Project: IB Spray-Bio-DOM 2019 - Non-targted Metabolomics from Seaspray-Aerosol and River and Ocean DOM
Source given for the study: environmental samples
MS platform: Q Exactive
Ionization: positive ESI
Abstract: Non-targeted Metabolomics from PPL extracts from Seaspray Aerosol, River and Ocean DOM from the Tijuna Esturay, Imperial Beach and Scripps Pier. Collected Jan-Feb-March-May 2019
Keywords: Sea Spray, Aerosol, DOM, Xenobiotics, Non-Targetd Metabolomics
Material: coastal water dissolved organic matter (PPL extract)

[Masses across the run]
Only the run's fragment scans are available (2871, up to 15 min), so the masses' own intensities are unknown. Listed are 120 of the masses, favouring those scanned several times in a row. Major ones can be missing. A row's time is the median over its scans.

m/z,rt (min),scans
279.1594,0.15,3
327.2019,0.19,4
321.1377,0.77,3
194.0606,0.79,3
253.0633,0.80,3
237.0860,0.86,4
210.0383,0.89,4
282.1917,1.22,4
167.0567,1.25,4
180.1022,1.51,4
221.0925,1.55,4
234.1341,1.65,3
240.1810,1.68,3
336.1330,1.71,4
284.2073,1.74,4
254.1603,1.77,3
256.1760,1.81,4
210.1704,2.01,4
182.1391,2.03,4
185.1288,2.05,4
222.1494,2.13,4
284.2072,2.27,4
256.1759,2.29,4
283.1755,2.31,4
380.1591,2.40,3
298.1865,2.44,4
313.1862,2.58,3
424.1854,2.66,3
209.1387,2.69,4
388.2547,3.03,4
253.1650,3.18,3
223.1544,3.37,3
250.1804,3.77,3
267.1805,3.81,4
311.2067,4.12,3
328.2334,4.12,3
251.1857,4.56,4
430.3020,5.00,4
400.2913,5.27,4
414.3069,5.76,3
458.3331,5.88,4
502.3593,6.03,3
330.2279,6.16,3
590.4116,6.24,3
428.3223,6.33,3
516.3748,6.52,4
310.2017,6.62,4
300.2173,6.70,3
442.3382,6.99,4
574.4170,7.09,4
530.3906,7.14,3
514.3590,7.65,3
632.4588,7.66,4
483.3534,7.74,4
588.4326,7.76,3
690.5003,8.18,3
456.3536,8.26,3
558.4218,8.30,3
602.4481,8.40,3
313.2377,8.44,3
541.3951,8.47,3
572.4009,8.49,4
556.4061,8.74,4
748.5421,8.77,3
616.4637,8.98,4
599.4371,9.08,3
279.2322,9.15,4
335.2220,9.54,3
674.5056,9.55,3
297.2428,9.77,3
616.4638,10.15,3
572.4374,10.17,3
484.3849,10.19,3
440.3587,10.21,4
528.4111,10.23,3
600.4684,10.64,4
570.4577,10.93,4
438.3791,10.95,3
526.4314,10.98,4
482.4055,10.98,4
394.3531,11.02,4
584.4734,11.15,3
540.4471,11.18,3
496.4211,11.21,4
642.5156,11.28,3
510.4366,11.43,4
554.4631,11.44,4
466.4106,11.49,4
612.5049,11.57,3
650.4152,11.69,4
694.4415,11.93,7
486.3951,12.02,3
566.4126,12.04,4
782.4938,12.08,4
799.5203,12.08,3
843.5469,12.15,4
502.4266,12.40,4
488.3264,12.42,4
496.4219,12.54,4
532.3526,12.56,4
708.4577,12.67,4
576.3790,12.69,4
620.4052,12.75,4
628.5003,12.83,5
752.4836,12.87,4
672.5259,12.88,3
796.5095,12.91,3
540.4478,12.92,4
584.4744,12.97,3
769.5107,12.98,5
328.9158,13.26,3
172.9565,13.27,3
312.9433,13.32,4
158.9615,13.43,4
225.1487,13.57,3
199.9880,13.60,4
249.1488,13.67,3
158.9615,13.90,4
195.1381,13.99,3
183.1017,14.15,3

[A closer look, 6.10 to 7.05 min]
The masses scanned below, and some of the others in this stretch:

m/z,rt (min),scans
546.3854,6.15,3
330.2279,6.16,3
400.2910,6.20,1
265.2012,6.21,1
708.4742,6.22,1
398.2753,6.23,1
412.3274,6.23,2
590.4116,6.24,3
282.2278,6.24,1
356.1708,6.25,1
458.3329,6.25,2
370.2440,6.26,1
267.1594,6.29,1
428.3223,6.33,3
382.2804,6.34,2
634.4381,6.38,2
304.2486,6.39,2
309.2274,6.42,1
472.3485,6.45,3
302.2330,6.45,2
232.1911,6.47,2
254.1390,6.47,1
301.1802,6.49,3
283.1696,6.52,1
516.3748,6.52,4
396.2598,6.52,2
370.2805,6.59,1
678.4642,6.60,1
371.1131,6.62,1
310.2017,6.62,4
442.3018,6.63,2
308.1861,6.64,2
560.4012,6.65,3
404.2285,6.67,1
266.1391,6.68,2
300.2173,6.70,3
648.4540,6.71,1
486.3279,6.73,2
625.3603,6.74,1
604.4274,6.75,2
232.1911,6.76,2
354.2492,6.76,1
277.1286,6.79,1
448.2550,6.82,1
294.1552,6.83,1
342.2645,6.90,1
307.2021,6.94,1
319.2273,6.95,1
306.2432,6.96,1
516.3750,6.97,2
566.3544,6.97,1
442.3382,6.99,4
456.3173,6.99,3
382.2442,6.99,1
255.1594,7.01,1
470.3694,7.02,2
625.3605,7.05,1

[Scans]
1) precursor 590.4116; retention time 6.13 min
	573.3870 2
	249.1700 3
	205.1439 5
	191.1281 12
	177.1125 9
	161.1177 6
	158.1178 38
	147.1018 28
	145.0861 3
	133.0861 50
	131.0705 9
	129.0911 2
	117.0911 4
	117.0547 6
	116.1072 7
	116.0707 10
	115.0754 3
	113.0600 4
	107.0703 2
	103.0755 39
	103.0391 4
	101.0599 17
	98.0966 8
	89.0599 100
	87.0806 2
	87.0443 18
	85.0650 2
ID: Ion formula C27H60NO12+; adduct and structure open. Estimated probability 0.96. Likely class: Organooxygen compounds.
Annotated peaks:
87.0443 = C4H7O2+
89.0599 = C4H9O2+
101.0599 = C5H9O2+
103.0755 = C5H11O2+
117.0547 = C5H9O3+
131.0705 = C6H11O3+
147.1018 = C7H15O3+
158.1178 = C8H16NO2+
161.1177 = C8H17O3+
177.1125 = C8H17O4+
191.1281 = C9H19O4+
205.1439 = C10H21O4+

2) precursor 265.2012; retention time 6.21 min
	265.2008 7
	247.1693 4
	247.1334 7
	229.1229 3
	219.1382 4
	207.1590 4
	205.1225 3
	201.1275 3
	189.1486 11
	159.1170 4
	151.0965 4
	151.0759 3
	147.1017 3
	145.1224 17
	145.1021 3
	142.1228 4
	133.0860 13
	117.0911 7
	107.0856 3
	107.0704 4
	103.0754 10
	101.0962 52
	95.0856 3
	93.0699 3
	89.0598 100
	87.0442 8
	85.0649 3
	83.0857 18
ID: C13H29O5+; most likely C13H28O5 as [M+H]+. No structure assigned. Estimated probability 0.97.
Annotated peaks:
83.0857 = C6H11+
87.0442 = C4H7O2+
89.0598 = C4H9O2+
101.0962 = C6H13O+
103.0754 = C5H11O2+
117.0911 = C6H13O2+
145.1224 = C8H17O2+
189.1486 = C10H21O3+
265.2008 = C13H29O5+ precursor

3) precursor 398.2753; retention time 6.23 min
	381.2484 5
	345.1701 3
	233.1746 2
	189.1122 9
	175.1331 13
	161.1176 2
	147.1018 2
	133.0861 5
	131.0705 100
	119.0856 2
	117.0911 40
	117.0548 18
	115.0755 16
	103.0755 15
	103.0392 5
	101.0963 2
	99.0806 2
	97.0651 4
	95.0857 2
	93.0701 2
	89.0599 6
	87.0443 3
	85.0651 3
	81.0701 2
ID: C18H40NO8+; most likely C18H36O8 as [M+NH4]+. No structure assigned. Estimated probability 0.95.
Annotated peaks:
89.0599 = C4H9O2+
97.0651 = C6H9O+
103.0392 = C4H7O3+
103.0755 = C5H11O2+
115.0755 = C6H11O2+
117.0548 = C5H9O3+
117.0911 = C6H13O2+
131.0705 = C6H11O3+
175.1331 = C9H19O3+
189.1122 = C9H17O4+
381.2484 = C18H37O8+

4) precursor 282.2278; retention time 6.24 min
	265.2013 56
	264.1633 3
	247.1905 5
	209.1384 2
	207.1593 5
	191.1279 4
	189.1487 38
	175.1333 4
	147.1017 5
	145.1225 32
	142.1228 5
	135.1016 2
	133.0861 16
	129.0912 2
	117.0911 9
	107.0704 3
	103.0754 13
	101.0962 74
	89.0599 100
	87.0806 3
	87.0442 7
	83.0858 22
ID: Appears at about the same time as scan 2, and together they fit one molecule, C13H28O5, as [M+H]+ there and [M+NH4]+ here. The ion is then C13H32NO5+.
Chance of each structure for C13H28O5 [M+NH4]+:
1-[2-[2-(2-butoxyethoxy)ethoxy]ethoxy]propan-2-ol, CCCCOCCOCCOCCOCC(C)O: 18%
3-[2-[2-(2-butoxyethoxy)ethoxy]ethoxy]propan-1-ol, CCCCOCCOCCOCCOCCCO (in silico): 5%
none of these: 77%
Annotated peaks:
83.0858 = C6H11+
87.0442 = C4H7O2+
89.0599 = C4H9O2+
101.0962 = C6H13O+
103.0754 = C5H11O2+
117.0911 = C6H13O2+
145.1225 = C8H17O2+
147.1017 = C7H15O3+
189.1487 = C10H21O3+
207.1593 = C10H23O4+
247.1905 = C13H27O4+
265.2013 = C13H29O5+

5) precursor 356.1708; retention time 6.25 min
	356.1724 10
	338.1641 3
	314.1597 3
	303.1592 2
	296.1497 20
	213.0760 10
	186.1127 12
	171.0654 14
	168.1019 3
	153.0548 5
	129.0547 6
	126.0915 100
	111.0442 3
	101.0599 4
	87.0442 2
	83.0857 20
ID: Ion formula C17H26NO7+; adduct and structure open. Estimated probability 0.94.
Annotated peaks:
83.0857 = C6H11+
126.0915 = C7H12NO+
129.0547 = C6H9O3+
153.0548 = C8H9O3+
171.0654 = C8H11O4+
186.1127 = C9H16NO3+
213.0760 = C10H13O5+
296.1497 = C15H22NO5+
356.1724 = C17H26NO7+ precursor

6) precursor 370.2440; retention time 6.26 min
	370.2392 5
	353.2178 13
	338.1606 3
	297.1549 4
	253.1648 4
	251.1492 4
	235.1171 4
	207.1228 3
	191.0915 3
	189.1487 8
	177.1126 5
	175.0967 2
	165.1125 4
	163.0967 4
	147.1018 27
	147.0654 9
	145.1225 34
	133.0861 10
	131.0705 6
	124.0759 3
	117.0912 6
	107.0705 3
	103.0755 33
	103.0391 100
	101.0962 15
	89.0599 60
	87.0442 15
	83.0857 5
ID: C16H36NO8+; most likely C16H32O8 as [M+NH4]+. No structure assigned. Estimated probability 0.99.
Chance of each structure for C16H32O8 [M+NH4]+:
CCCCOCCOCCOCCOCCOCCOCC(=O)O: 43%
none of these: 57%
Annotated peaks:
83.0857 = C6H11+
87.0442 = C4H7O2+
89.0599 = C4H9O2+
101.0962 = C6H13O+
103.0391 = C4H7O3+
103.0755 = C5H11O2+
117.0912 = C6H13O2+
131.0705 = C6H11O3+
145.1225 = C8H17O2+
147.0654 = C6H11O4+
147.1018 = C7H15O3+
165.1125 = C7H17O4+
177.1126 = C8H17O4+
189.1487 = C10H21O3+
253.1648 = C11H25O6+
297.1549 = C12H25O8+
353.2178 = C16H33O8+

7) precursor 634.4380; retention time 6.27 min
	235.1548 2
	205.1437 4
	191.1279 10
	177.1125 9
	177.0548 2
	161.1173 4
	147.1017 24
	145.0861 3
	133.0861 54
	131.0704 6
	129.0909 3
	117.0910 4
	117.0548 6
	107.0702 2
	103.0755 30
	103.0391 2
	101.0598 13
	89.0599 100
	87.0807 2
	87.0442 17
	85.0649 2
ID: C29H64NO13+; most likely C29H60O13 as [M+NH4]+. No structure assigned. Estimated probability 0.96. Likely class: Organooxygen compounds.
Annotated peaks:
87.0442 = C4H7O2+
89.0599 = C4H9O2+
101.0598 = C5H9O2+
103.0755 = C5H11O2+
117.0548 = C5H9O3+
131.0704 = C6H11O3+
147.1017 = C7H15O3+
161.1173 = C8H17O3+
177.1125 = C8H17O4+
191.1279 = C9H19O4+
205.1437 = C10H21O4+

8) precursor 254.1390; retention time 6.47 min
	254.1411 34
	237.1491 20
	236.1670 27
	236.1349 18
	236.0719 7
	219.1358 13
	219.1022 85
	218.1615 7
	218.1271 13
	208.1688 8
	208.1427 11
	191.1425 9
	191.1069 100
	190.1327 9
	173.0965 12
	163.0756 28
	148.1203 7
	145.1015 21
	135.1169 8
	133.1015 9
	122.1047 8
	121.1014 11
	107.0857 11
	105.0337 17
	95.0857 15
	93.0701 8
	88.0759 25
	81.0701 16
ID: Ion formula C13H20NO4+; adduct and structure open. Estimated probability 1.00.
Annotated peaks:
81.0701 = C6H9+
93.0701 = C7H9+
95.0857 = C7H11+
105.0337 = C7H5O+
107.0857 = C8H11+
121.1014 = C9H13+
135.1169 = C10H15+
145.1015 = C11H13+
163.0756 = C10H11O2+
173.0965 = C12H13O+
191.1069 = C12H15O2+
219.1022 = C13H15O3+
254.1411 = C13H20NO4+ precursor

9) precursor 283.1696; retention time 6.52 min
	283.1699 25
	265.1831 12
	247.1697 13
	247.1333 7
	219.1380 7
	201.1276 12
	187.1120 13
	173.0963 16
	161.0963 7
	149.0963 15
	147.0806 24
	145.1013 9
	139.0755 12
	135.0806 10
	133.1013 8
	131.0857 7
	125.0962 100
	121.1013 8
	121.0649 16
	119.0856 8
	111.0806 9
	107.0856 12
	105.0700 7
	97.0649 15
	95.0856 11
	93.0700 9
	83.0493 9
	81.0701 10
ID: Ion formula C19H23O2+; adduct and structure open. Estimated probability 1.00.
Annotated peaks:
81.0701 = C6H9+
83.0493 = C5H7O+
93.0700 = C7H9+
95.0856 = C7H11+
97.0649 = C6H9O+
105.0700 = C8H9+
107.0856 = C8H11+
111.0806 = C7H11O+
119.0856 = C9H11+
121.0649 = C8H9O+
121.1013 = C9H13+
125.0962 = C8H13O+
131.0857 = C10H11+
135.0806 = C9H11O+
139.0755 = C8H11O2+
145.1013 = C11H13+
147.0806 = C10H11O+
149.0963 = C10H13O+
161.0963 = C11H13O+
173.0963 = C12H13O+
187.1120 = C13H15O+
201.1276 = C14H17O+
219.1380 = C14H19O2+
283.1699 = C19H23O2+ precursor

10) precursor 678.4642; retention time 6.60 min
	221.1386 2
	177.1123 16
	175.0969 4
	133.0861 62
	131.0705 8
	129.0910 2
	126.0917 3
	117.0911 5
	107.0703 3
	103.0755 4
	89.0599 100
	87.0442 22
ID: C31H68NO14+; most likely C31H64O14 as [M+NH4]+. No structure assigned. Estimated probability 0.91. Likely class: Organooxygen compounds.
Annotated peaks:
87.0442 = C4H7O2+
89.0599 = C4H9O2+
103.0755 = C5H11O2+
117.0911 = C6H13O2+
131.0705 = C6H11O3+
175.0969 = C8H15O4+
177.1123 = C8H17O4+

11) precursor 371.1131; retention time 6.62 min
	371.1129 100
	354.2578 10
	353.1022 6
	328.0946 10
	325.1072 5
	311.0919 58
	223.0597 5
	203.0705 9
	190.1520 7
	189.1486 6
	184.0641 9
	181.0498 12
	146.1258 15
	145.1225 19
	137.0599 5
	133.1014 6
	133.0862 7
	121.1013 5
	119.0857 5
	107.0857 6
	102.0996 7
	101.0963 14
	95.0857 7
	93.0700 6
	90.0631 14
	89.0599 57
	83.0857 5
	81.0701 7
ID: C20H19O7+; most likely C20H18O7 as [M+H]+. No structure assigned. Estimated probability 0.78.
Annotated peaks:
81.0701 = C6H9+
83.0857 = C6H11+
89.0599 = C4H9O2+
93.0700 = C7H9+
95.0857 = C7H11+
107.0857 = C8H11+
119.0857 = C9H11+
121.1013 = C9H13+
137.0599 = C8H9O2+
181.0498 = C9H9O4+
203.0705 = C12H11O3+
223.0597 = C11H11O5+
311.0919 = C18H15O5+
325.1072 = C19H17O5+
328.0946 = C18H16O6+•
353.1022 = C20H17O6+
371.1129 = C20H19O7+ precursor

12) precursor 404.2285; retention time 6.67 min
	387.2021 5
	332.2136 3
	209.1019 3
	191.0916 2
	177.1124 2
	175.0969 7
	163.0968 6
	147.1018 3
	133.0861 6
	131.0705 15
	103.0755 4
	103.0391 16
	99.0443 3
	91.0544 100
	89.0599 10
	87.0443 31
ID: C19H34NO8+; most likely C19H30O8 as [M+NH4]+. No structure assigned. Estimated probability 0.79. Likely class: Benzene and substituted derivatives.
Chance of each structure for C19H30O8 [M+NH4]+:
O=C(COCCOCCOCCOCCOCCO)OCc1ccccc1: 34%
O=C(O)COCCOCCOCCOCCOCCOCc1ccccc1: 28%
none of these: 38%
Annotated peaks:
87.0443 = C4H7O2+
89.0599 = C4H9O2+
91.0544 = C7H7+
103.0391 = C4H7O3+
131.0705 = C6H11O3+
163.0968 = C7H15O4+
175.0969 = C8H15O4+
387.2021 = C19H31O8+

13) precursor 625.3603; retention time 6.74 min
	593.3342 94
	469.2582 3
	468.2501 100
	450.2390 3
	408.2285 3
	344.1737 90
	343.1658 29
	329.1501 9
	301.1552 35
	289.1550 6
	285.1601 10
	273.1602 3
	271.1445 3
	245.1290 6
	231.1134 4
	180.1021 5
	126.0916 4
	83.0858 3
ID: C34H49N4O7+; most likely C34H48N4O7 as [M+H]+. No structure assigned. Estimated probability 0.97.
Annotated peaks:
126.0916 = C7H12NO+
180.1021 = C10H14NO2+
231.1134 = C13H15N2O2+
245.1290 = C14H17N2O2+
285.1601 = C17H21N2O2+
289.1550 = C16H21N2O3+
301.1552 = C17H21N2O3+
329.1501 = C18H21N2O4+
343.1658 = C19H23N2O4+
344.1737 = C19H24N2O4+•
468.2501 = C26H34N3O5+
593.3342 = C33H45N4O6+

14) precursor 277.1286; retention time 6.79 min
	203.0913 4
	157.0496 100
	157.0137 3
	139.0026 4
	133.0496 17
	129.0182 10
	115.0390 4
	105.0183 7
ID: Level 2: Triethyl citrate | C12H20O7 | [M+H]+ | CCOC(=O)CC(O)(CC(=O)OCC)C(=O)OCC Isomers are not excluded.
Annotated peaks:
105.0183 = C3H5O4+
115.0390 = C5H7O3+
129.0182 = C5H5O4+
133.0496 = C5H9O4+
157.0496 = C7H9O4+
203.0913 = C9H15O5+

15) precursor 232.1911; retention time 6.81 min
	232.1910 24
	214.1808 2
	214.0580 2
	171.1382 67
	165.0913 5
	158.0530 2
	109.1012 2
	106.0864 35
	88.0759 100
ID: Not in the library, but it fragments like Lauryl diethanolamide (CCCCCCCCCCCC(=O)N(CCO)CCO) offset by -56.0626 = -C4H8. Likely C12H25NO3, observed as [M+H]+. Treat the relationship as a lead only.
Annotated peaks:
88.0759 = C4H10NO+
106.0864 = C4H12NO2+
109.1012 = C8H13+
171.1382 = C10H19O2+
214.1808 = C12H24NO2+
232.1910 = C12H26NO3+ precursor

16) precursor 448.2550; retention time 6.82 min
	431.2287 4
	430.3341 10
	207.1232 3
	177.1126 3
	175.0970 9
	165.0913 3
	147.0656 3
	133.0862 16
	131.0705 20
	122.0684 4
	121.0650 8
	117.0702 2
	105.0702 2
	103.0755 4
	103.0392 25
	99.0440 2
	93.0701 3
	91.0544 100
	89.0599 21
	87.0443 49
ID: C21H38NO9+; most likely C21H34O9 as [M+NH4]+. No structure assigned. Estimated probability 0.84. Likely class: Benzene and substituted derivatives.
Chance of each structure for C21H34O9 [M+NH4]+:
O=C(O)COCCOCCOCCOCCOCCOCCOCc1ccccc1: 29%
O=C(COCCOCCOCCOCCOCCOCCO)OCc1ccccc1 (in silico): 9%
none of these: 62%
Annotated peaks:
87.0443 = C4H7O2+
89.0599 = C4H9O2+
91.0544 = C7H7+
103.0392 = C4H7O3+
121.0650 = C8H9O+
131.0705 = C6H11O3+
175.0970 = C8H15O4+
431.2287 = C21H35O9+

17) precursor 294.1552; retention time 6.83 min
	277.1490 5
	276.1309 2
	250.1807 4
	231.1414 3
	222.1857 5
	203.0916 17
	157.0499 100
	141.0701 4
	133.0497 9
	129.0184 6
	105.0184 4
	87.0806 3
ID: Comes out with scan 14, and the two masses fit one molecule, C12H20O7, as [M+H]+ there and [M+NH4]+ here. [M+NH4]+ of C12H20O7, probably Triethyl citrate, CCOC(=O)CC(O)(CC(=O)OCC)C(=O)OCC. Estimated probability 0.86. Likely class: Carboxylic acids and derivatives.
Chance of each structure for C12H20O7 [M+NH4]+:
Triethyl citrate, CCOC(=O)CC(O)(CC(=O)OCC)C(=O)OCC: 86%
none of these: 14%
Annotated peaks:
105.0184 = C3H5O4+
129.0184 = C5H5O4+
133.0497 = C5H9O4+
141.0701 = C11H9+
157.0499 = C7H9O4+
203.0916 = C9H15O5+

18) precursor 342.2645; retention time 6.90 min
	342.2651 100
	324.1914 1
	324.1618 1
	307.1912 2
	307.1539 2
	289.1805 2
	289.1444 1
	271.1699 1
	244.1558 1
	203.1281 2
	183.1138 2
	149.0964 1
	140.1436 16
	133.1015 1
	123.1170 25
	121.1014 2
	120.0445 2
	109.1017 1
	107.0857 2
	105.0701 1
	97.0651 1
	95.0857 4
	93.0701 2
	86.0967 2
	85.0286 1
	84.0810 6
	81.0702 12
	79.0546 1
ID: Ion formula C19H36NO4+; adduct and structure open. Estimated probability 1.00.
Annotated peaks:
79.0546 = C6H7+
81.0702 = C6H9+
84.0810 = C5H10N+
85.0286 = C4H5O2+
86.0967 = C5H12N+
93.0701 = C7H9+
95.0857 = C7H11+
97.0651 = C6H9O+
105.0701 = C8H9+
107.0857 = C8H11+
109.1017 = C8H13+
120.0445 = C7H6NO+
121.1014 = C9H13+
123.1170 = C9H15+
140.1436 = C9H18N+
149.0964 = C10H13O+
203.1281 = C10H19O4+
342.2651 = C19H36NO4+ precursor

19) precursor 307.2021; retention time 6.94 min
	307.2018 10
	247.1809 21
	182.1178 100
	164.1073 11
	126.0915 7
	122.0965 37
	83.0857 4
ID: Best ion formula, uncertain: C17H27N2O3+. Estimated probability 0.51.
Annotated peaks:
122.0965 = C8H12N+
126.0915 = C7H12NO+
164.1073 = C10H14NO+
182.1178 = C10H16NO2+
247.1809 = C15H23N2O+
307.2018 = C17H27N2O3+ precursor

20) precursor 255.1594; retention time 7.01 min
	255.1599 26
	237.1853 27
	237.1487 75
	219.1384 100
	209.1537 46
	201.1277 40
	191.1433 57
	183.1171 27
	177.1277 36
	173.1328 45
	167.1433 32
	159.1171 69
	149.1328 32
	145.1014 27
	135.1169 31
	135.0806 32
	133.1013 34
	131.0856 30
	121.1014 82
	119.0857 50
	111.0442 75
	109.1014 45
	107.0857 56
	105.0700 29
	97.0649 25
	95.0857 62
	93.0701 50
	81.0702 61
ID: Ion formula C14H23O4+; adduct and structure open. This scan alone may not settle the call. Estimated probability 0.98.
Annotated peaks:
81.0702 = C6H9+
93.0701 = C7H9+
95.0857 = C7H11+
97.0649 = C6H9O+
105.0700 = C8H9+
107.0857 = C8H11+
109.1014 = C8H13+
111.0442 = C6H7O2+
119.0857 = C9H11+
121.1014 = C9H13+
131.0856 = C10H11+
135.0806 = C9H11O+
135.1169 = C10H15+
145.1014 = C11H13+
149.1328 = C11H17+
159.1171 = C12H15+
167.1433 = C11H19O+
173.1328 = C13H17+
177.1277 = C12H17O+
183.1171 = C14H15+
191.1433 = C13H19O+
201.1277 = C14H17O+
209.1537 = C13H21O2+
219.1384 = C14H19O2+
237.1487 = C14H21O3+
255.1599 = C14H23O4+ precursor

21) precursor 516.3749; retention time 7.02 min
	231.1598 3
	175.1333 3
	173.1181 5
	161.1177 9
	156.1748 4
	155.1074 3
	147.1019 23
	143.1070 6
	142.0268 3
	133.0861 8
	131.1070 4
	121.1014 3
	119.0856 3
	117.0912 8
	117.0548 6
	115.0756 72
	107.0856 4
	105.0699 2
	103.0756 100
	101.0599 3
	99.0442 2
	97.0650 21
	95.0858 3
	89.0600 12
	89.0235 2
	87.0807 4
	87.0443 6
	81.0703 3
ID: C24H54NO10+; most likely C24H50O10 as [M+NH4]+. No structure assigned. Estimated probability 0.90. Likely class: Organooxygen compounds. This scan alone may not settle the call.
Annotated peaks:
87.0443 = C4H7O2+
89.0600 = C4H9O2+
97.0650 = C6H9O+
103.0756 = C5H11O2+
107.0856 = C8H11+
115.0756 = C6H11O2+
117.0548 = C5H9O3+
117.0912 = C6H13O2+
143.1070 = C8H15O2+
147.1019 = C7H15O3+
156.1748 = C10H22N+
161.1177 = C8H17O3+
173.1181 = C9H17O3+

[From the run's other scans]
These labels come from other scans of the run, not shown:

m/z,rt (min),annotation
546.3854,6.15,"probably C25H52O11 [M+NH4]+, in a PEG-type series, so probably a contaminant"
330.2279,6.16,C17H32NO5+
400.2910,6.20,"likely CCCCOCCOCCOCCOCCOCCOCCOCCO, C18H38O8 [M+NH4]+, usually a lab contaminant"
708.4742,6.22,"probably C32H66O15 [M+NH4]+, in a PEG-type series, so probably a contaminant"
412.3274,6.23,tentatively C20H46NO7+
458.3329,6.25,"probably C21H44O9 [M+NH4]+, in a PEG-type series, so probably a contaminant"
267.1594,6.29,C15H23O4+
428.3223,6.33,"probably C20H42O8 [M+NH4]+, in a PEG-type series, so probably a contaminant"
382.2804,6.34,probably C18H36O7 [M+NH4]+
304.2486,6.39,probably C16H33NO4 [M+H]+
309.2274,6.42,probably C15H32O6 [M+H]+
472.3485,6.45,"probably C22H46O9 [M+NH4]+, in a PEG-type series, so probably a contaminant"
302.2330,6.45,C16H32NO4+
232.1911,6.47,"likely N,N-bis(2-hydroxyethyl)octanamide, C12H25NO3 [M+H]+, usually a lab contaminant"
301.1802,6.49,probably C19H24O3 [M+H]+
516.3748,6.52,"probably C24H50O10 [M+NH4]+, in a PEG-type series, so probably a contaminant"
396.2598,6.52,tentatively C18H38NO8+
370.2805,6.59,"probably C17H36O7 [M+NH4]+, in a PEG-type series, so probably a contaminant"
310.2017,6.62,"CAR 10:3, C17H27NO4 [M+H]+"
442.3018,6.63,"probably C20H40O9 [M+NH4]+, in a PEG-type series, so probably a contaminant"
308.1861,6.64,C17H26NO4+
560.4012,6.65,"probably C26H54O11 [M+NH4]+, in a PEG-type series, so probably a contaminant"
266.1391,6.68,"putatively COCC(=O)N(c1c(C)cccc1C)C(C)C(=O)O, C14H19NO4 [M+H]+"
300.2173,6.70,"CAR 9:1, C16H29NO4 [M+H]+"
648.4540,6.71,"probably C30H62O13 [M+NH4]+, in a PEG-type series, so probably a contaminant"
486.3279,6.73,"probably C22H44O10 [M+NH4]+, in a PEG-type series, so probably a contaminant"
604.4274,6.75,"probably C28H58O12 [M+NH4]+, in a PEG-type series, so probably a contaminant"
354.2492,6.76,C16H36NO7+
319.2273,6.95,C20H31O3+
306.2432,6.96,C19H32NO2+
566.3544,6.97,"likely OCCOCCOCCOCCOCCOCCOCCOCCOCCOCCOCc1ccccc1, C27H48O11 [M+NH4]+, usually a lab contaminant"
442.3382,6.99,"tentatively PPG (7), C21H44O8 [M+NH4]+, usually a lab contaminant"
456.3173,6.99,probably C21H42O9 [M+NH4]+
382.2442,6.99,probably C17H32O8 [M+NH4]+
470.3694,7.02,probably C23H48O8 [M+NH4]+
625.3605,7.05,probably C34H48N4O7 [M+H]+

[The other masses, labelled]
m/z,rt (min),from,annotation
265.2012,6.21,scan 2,probably C13H28O5 [M+H]+
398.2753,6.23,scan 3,"probably C18H36O8 [M+NH4]+, in a PEG-type series, so probably a contaminant"
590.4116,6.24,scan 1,"C27H60NO12+, in a PEG-type series, so probably a contaminant"
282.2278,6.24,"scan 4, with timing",probably [M+NH4]+ of the molecule that gives 265.2012 (C13H28O5)
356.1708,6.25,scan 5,C17H26NO7+
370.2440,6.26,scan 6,probably C16H32O8 [M+NH4]+
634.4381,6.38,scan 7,"probably C29H60O13 [M+NH4]+, in a PEG-type series, so probably a contaminant"
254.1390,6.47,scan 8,C13H20NO4+
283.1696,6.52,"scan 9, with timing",probably [M+H-H2O]+ of the molecule that gives 301.1802 (C19H24O3)
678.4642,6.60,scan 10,"probably C31H64O14 [M+NH4]+, in a PEG-type series, so probably a contaminant"
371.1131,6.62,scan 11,probably C20H18O7 [M+H]+
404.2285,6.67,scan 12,probably C19H30O8 [M+NH4]+
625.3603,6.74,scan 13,probably C34H48N4O7 [M+H]+
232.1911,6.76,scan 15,probably C12H25NO3 [M+H]+
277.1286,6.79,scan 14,"putatively Triethyl citrate, C12H20O7 [M+H]+, usually a lab contaminant"
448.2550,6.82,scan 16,probably C21H34O9 [M+NH4]+
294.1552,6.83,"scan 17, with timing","probably [M+NH4]+ of the molecule that gives 277.1286 (putatively Triethyl citrate), usually a lab contaminant"
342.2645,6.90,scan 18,C19H36NO4+
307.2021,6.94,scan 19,tentatively C17H27N2O3+
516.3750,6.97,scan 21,"probably C24H50O10 [M+NH4]+, in a PEG-type series, so probably a contaminant"
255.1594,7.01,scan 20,probably C14H23O4+

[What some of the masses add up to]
- At 6.21 min, 2 masses probably come from one molecule, C13H28O5: 265.2012 [M+H]+ and 282.2278 [M+NH4]+.
- At 6.49 min, 2 masses probably come from one molecule, C19H24O3: 301.1802 [M+H]+ and 283.1696 [M+H-H2O]+.
- At 6.79 min, 2 masses probably come from one molecule, putatively Triethyl citrate (C12H20O7), usually a lab contaminant: 277.1286 [M+H]+ and 294.1552 [M+NH4]+.